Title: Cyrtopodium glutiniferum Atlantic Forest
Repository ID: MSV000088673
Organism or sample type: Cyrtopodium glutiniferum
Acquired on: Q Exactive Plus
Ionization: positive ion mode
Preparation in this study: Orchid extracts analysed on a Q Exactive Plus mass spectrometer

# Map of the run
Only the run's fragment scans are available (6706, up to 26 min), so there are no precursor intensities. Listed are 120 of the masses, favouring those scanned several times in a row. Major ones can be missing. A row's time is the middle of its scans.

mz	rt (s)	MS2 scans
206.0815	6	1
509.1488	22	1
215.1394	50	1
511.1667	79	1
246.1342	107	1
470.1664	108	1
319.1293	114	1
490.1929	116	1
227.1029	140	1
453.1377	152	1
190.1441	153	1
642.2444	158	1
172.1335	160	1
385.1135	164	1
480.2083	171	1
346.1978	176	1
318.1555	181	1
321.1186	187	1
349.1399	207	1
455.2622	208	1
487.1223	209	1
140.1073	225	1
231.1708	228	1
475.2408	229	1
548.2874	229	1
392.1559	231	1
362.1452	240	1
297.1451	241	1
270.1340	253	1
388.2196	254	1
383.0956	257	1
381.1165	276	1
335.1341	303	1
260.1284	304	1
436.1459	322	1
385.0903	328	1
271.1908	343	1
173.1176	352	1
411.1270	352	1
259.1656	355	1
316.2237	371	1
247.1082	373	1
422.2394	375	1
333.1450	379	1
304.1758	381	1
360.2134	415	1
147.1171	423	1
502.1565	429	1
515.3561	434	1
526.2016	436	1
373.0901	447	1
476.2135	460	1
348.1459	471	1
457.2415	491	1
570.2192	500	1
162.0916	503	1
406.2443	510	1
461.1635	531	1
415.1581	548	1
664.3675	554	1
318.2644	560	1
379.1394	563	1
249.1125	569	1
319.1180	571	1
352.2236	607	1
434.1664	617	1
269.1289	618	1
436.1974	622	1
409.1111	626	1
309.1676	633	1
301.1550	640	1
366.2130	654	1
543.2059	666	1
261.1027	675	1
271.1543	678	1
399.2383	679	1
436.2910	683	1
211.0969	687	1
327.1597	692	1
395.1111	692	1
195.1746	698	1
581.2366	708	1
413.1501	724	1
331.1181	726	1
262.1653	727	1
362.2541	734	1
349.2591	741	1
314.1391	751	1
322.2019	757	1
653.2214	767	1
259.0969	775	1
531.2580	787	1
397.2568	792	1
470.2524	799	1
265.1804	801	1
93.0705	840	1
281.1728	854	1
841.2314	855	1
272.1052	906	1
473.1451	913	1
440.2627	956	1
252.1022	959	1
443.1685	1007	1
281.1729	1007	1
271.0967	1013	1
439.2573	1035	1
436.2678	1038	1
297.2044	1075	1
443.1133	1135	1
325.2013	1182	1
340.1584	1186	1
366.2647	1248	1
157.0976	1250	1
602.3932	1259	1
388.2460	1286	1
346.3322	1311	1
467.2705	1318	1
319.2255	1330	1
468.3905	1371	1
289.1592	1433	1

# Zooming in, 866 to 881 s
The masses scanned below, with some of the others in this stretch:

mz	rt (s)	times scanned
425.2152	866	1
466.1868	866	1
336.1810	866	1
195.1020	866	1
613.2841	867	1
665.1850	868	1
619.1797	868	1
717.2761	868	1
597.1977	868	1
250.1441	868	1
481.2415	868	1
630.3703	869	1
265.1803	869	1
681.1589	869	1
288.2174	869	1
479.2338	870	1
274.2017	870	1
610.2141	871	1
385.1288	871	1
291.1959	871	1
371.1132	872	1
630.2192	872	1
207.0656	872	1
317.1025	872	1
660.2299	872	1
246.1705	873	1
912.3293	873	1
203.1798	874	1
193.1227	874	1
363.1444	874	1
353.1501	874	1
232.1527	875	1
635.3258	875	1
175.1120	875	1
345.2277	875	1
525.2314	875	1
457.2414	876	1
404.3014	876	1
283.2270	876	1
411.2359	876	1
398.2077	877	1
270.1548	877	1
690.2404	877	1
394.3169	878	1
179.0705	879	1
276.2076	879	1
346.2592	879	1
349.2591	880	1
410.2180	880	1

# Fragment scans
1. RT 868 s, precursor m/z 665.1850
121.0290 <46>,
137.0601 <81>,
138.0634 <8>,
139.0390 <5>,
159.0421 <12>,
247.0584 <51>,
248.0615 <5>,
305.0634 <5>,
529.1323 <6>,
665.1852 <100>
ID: Ion C32H34NaO14+, likely [M+Na]+ of C32H34O14; structure open.

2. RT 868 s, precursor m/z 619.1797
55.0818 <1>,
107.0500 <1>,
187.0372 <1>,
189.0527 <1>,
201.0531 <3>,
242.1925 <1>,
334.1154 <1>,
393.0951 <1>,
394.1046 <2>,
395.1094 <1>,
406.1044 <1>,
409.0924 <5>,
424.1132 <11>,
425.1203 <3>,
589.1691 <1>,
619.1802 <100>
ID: Ion C31H32NaO12+, likely [M+Na]+ of C31H32O12; structure open.

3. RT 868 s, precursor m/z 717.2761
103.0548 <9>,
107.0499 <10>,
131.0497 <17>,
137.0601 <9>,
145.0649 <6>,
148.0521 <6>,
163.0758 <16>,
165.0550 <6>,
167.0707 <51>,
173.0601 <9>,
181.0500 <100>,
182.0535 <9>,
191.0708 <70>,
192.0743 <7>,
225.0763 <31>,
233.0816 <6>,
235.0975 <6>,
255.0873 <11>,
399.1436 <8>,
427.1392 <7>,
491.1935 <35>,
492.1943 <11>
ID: Ion formula probably C36H45O15+.

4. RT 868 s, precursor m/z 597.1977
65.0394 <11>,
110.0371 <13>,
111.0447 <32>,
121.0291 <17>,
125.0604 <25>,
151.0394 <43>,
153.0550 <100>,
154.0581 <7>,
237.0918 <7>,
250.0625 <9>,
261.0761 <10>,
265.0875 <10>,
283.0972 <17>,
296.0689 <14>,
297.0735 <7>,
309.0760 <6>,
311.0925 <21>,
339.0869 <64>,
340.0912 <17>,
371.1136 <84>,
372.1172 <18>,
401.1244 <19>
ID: Comes out with scan 2, and the two masses fit one molecule, C31H32O12, as [M+Na]+ there and [M+H]+ here. That would make the ion C31H33O12+.

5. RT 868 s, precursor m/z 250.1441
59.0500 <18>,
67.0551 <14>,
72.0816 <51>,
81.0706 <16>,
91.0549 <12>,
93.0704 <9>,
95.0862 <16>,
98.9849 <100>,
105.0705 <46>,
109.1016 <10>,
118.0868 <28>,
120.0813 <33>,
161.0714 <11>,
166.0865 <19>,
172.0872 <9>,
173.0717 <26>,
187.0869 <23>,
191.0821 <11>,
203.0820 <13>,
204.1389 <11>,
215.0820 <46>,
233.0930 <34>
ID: Losses from the precursor: CH2O2 to 204.1389. Ion formula C14H20NO3+; adduct and structure open.

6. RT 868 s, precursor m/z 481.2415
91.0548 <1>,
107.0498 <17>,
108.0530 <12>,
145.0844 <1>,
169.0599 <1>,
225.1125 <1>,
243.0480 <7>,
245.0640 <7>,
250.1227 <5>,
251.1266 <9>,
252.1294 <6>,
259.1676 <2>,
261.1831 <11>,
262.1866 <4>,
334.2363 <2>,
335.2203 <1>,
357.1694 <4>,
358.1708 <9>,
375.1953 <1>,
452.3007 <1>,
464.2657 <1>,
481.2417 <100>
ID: Fragments: 261.1831 C15H26NaO2+, 251.1266 C12H20NaO4+, 107.0498 C7H7O+. Ion C23H38NaO9+, likely [M+Na]+ of C23H38O9; structure open.

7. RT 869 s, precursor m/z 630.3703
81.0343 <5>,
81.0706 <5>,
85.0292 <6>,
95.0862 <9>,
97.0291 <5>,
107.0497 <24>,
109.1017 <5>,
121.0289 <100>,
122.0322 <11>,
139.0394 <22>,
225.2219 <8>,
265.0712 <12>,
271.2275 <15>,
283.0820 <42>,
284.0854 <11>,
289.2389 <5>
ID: Ion formula probably C28H56NO14+. Another ion of the same compound would help confirm this.

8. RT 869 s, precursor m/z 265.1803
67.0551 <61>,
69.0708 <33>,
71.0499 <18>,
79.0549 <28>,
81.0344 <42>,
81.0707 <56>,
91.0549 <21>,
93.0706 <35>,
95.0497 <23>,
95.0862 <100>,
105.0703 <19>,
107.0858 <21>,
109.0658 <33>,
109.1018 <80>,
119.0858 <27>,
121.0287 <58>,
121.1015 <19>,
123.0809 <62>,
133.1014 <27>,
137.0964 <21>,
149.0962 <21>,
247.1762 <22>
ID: Fragments: 123.0809 C8H11O+, 109.1018 C8H13+, 95.0862 C7H11+, 67.0551 C5H7+. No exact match. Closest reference: b-Caryophyllene oxide, C=C1CCC2OC2(C)CCC2C1CC2(C)C ([M+H]+ 221.1900), shifted by +43.9898 (+CO2). Ion C16H25O3+, neutral C16H24O3. Treat the relationship as a lead only.

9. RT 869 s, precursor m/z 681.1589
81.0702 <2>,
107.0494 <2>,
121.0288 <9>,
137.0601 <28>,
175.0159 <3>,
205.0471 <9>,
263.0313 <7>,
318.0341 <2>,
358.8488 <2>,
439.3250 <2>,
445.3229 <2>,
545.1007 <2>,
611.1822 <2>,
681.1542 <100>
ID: Comes out with scan 1, and the two masses fit one molecule, C32H34O14, as [M+Na]+ there and [M+K]+ here. Without that clue: Small ions: 107.0494 C7H7O+, 81.0702 C6H9+. Formula candidates: C27H34N2NaO15S+, score 0.21.

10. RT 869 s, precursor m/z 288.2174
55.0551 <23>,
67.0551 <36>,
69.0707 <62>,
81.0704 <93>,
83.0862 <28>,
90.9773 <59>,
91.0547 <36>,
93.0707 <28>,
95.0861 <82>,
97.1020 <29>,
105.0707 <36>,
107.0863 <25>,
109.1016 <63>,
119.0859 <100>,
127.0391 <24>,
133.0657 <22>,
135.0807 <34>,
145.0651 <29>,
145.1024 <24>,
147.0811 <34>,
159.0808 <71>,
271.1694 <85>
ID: Ion C15H30NO4+, likely [M+NH4]+ of C15H26O4; structure open.

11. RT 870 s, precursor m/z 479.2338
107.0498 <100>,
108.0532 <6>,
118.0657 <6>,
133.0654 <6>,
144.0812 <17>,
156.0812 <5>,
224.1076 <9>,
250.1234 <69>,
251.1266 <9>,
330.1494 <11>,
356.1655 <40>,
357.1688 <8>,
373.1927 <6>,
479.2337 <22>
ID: Ion C31H31N2O3+, likely [M+H]+ of C31H30N2O3; structure open. Class: Indoles and derivatives.

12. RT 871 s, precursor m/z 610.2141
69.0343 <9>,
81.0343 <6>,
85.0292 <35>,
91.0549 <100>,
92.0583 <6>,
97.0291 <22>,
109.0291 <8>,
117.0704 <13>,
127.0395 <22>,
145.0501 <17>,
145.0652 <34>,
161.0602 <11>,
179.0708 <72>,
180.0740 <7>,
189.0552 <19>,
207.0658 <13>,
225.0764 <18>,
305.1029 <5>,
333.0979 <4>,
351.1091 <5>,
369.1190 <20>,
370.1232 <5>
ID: Ion C28H36NO14+, likely [M+NH4]+ of C28H32O14; structure open.

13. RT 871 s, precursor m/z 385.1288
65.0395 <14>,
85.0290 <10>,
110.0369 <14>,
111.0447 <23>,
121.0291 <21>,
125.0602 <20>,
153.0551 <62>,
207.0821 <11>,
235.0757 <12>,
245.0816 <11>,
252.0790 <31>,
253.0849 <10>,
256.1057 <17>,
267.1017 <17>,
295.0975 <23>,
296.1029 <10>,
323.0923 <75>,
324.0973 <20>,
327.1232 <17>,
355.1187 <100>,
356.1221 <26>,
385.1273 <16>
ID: Fragments: 355.1187 C20H19O6+, 323.0923 C19H15O5+, 295.0975 C18H15O4+, 153.0551 C8H9O3+, 121.0291 C7H5O2+, 111.0447 C6H7O2+. Ion formula C21H21O7+; adduct and structure open.

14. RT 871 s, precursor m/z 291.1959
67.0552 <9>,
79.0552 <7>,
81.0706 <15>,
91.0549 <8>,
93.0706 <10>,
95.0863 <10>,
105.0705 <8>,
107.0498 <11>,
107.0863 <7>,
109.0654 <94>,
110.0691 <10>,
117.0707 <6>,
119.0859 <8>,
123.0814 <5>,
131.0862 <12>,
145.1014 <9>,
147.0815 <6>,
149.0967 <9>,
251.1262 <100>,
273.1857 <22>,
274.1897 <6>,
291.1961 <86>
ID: Losses from the precursor: H2O to 273.1857. Ion formula C18H27O3+; adduct and structure open.

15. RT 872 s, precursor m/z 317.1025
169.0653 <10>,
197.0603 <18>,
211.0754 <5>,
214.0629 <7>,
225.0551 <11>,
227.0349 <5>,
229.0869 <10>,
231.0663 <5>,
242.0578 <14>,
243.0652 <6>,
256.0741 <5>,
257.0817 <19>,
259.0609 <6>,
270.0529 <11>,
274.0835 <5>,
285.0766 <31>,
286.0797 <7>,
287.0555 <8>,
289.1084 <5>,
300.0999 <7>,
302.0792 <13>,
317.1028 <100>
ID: Ion C17H17O6+, likely [M+H]+ of C17H16O6; structure open.

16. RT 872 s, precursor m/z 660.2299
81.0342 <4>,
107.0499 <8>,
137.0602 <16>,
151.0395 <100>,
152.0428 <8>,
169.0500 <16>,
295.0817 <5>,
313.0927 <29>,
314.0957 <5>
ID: Comes out with scan 1, and the two masses fit one molecule, C32H34O14, as [M+Na]+ there and [M+NH4]+ here. So this ion is probably C32H38NO14+.

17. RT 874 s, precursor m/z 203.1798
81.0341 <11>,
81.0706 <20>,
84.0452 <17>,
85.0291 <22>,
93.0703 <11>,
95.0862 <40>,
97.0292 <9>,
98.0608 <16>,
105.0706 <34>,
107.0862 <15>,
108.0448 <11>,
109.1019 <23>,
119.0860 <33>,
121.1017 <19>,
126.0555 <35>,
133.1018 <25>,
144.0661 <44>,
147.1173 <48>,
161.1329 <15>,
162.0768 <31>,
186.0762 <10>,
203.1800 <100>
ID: Ion formula C15H23+; adduct and structure open.

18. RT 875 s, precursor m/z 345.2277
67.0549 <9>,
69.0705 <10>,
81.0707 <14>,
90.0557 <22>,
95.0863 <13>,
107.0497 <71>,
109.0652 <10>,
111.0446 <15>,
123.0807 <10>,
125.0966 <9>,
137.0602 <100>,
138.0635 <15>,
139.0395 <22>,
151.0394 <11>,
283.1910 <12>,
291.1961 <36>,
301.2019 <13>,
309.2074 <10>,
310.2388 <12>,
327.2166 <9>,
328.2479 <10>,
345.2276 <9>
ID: Ion C18H33O6+, likely [M+H]+ of C18H32O6; structure open.
Structure candidates for C18H32O6 [M+H]+, most likely first: FA 18:2+4O, CCC(O)C1CC(O)C(C=CC(O)CCCCCCCC(=O)O)O1 0.06; delta14-10-PhytoF, CCC(O)C=CC1OC(C(O)CCCCCCCC(=O)O)CC1O 0.05; delta14-9-PhytoF, CCC(O)C=CC(O)C1CC(O)C(CCCCCCCC(=O)O)O1 0.04; not listed 0.85

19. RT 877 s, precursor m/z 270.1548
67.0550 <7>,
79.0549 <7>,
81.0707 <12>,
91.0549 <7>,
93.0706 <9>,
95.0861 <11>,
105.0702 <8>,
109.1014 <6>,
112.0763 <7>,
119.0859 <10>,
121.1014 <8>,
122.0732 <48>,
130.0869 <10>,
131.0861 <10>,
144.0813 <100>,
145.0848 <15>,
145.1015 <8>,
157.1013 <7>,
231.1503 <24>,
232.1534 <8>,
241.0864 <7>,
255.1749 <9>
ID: Small ions: 130.0869 C6H12NO2+, 95.0861 C7H11+, 93.0706 C7H9+, 81.0707 C6H9+, 67.0550 C5H7+. Formula candidates: C10H24NO7+, score 0.40.

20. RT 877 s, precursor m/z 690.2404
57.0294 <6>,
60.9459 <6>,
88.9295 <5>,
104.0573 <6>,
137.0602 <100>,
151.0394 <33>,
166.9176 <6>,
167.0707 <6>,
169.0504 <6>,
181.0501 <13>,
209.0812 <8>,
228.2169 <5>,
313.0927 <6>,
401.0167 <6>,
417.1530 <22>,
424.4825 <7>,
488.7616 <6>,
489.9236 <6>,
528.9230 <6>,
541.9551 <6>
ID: Assigned ions: 181.0501 C9H9O4+, 151.0394 C8H7O3+, 137.0602 C8H9O2+. Ion C33H40NO15+, likely [M+NH4]+ of C33H36O15; structure open.

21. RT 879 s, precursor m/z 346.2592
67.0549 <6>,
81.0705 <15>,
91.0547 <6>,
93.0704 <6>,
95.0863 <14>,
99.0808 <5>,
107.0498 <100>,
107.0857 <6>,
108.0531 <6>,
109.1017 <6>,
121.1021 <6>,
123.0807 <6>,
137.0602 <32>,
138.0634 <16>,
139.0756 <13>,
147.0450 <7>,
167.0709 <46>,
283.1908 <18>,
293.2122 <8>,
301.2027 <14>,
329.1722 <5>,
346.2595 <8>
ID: Ion formula C18H36NO5+; adduct and structure open.

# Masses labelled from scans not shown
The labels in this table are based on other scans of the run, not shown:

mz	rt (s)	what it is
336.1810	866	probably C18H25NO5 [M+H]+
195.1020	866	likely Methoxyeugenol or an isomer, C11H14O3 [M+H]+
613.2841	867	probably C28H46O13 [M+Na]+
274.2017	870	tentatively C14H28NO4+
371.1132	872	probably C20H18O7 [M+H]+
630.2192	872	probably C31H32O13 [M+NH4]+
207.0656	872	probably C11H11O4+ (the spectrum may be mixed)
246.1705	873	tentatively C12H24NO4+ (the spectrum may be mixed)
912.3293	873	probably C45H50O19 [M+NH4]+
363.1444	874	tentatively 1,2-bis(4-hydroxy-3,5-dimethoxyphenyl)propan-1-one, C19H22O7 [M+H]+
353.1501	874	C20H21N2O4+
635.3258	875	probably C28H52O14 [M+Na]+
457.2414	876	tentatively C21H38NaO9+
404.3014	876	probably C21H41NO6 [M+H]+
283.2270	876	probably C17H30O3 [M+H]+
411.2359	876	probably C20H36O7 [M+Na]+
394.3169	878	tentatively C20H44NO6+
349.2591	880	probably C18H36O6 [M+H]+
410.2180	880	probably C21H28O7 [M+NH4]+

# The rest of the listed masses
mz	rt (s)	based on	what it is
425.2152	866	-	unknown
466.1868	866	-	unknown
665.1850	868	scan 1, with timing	probably [M+Na]+ of the molecule that gives 660.2299 (C32H34O14)
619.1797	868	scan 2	probably C31H32O12 [M+Na]+
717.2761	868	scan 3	tentatively C36H45O15+
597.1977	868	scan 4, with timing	probably [M+H]+ of the molecule that gives 619.1797 (C31H32O12)
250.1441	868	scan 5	C14H20NO3+
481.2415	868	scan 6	probably C23H38O9 [M+Na]+
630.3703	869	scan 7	tentatively C28H56NO14+
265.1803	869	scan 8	probably C16H24O3 [M+H]+
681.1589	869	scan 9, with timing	probably [M+K]+ of the molecule that gives 660.2299 (C32H34O14)
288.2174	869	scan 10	probably C15H26O4 [M+NH4]+
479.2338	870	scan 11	probably C31H30N2O3 [M+H]+
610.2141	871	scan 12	probably C28H32O14 [M+NH4]+
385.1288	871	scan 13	C21H21O7+
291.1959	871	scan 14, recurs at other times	C18H27O3+ (perhaps background, or a peak's tail)
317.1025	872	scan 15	probably C17H16O6 [M+H]+
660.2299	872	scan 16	probably C32H34O14 [M+NH4]+
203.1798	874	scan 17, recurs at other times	C15H23+ (perhaps background, or a peak's tail)
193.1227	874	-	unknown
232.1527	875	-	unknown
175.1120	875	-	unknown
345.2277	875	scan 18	probably C18H32O6 [M+H]+
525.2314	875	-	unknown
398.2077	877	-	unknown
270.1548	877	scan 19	unknown
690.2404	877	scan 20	probably C33H36O15 [M+NH4]+
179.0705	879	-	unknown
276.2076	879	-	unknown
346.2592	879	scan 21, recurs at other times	C18H36NO5+ (perhaps background, or a peak's tail)

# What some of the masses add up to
- At 868 s, 2 masses probably come from one molecule, C31H32O12: 619.1797 [M+Na]+ and 597.1977 [M+H]+.
- At 872 s, 3 masses probably come from one molecule, C32H34O14: 660.2299 [M+NH4]+, 665.1850 [M+Na]+ and 681.1589 [M+K]+.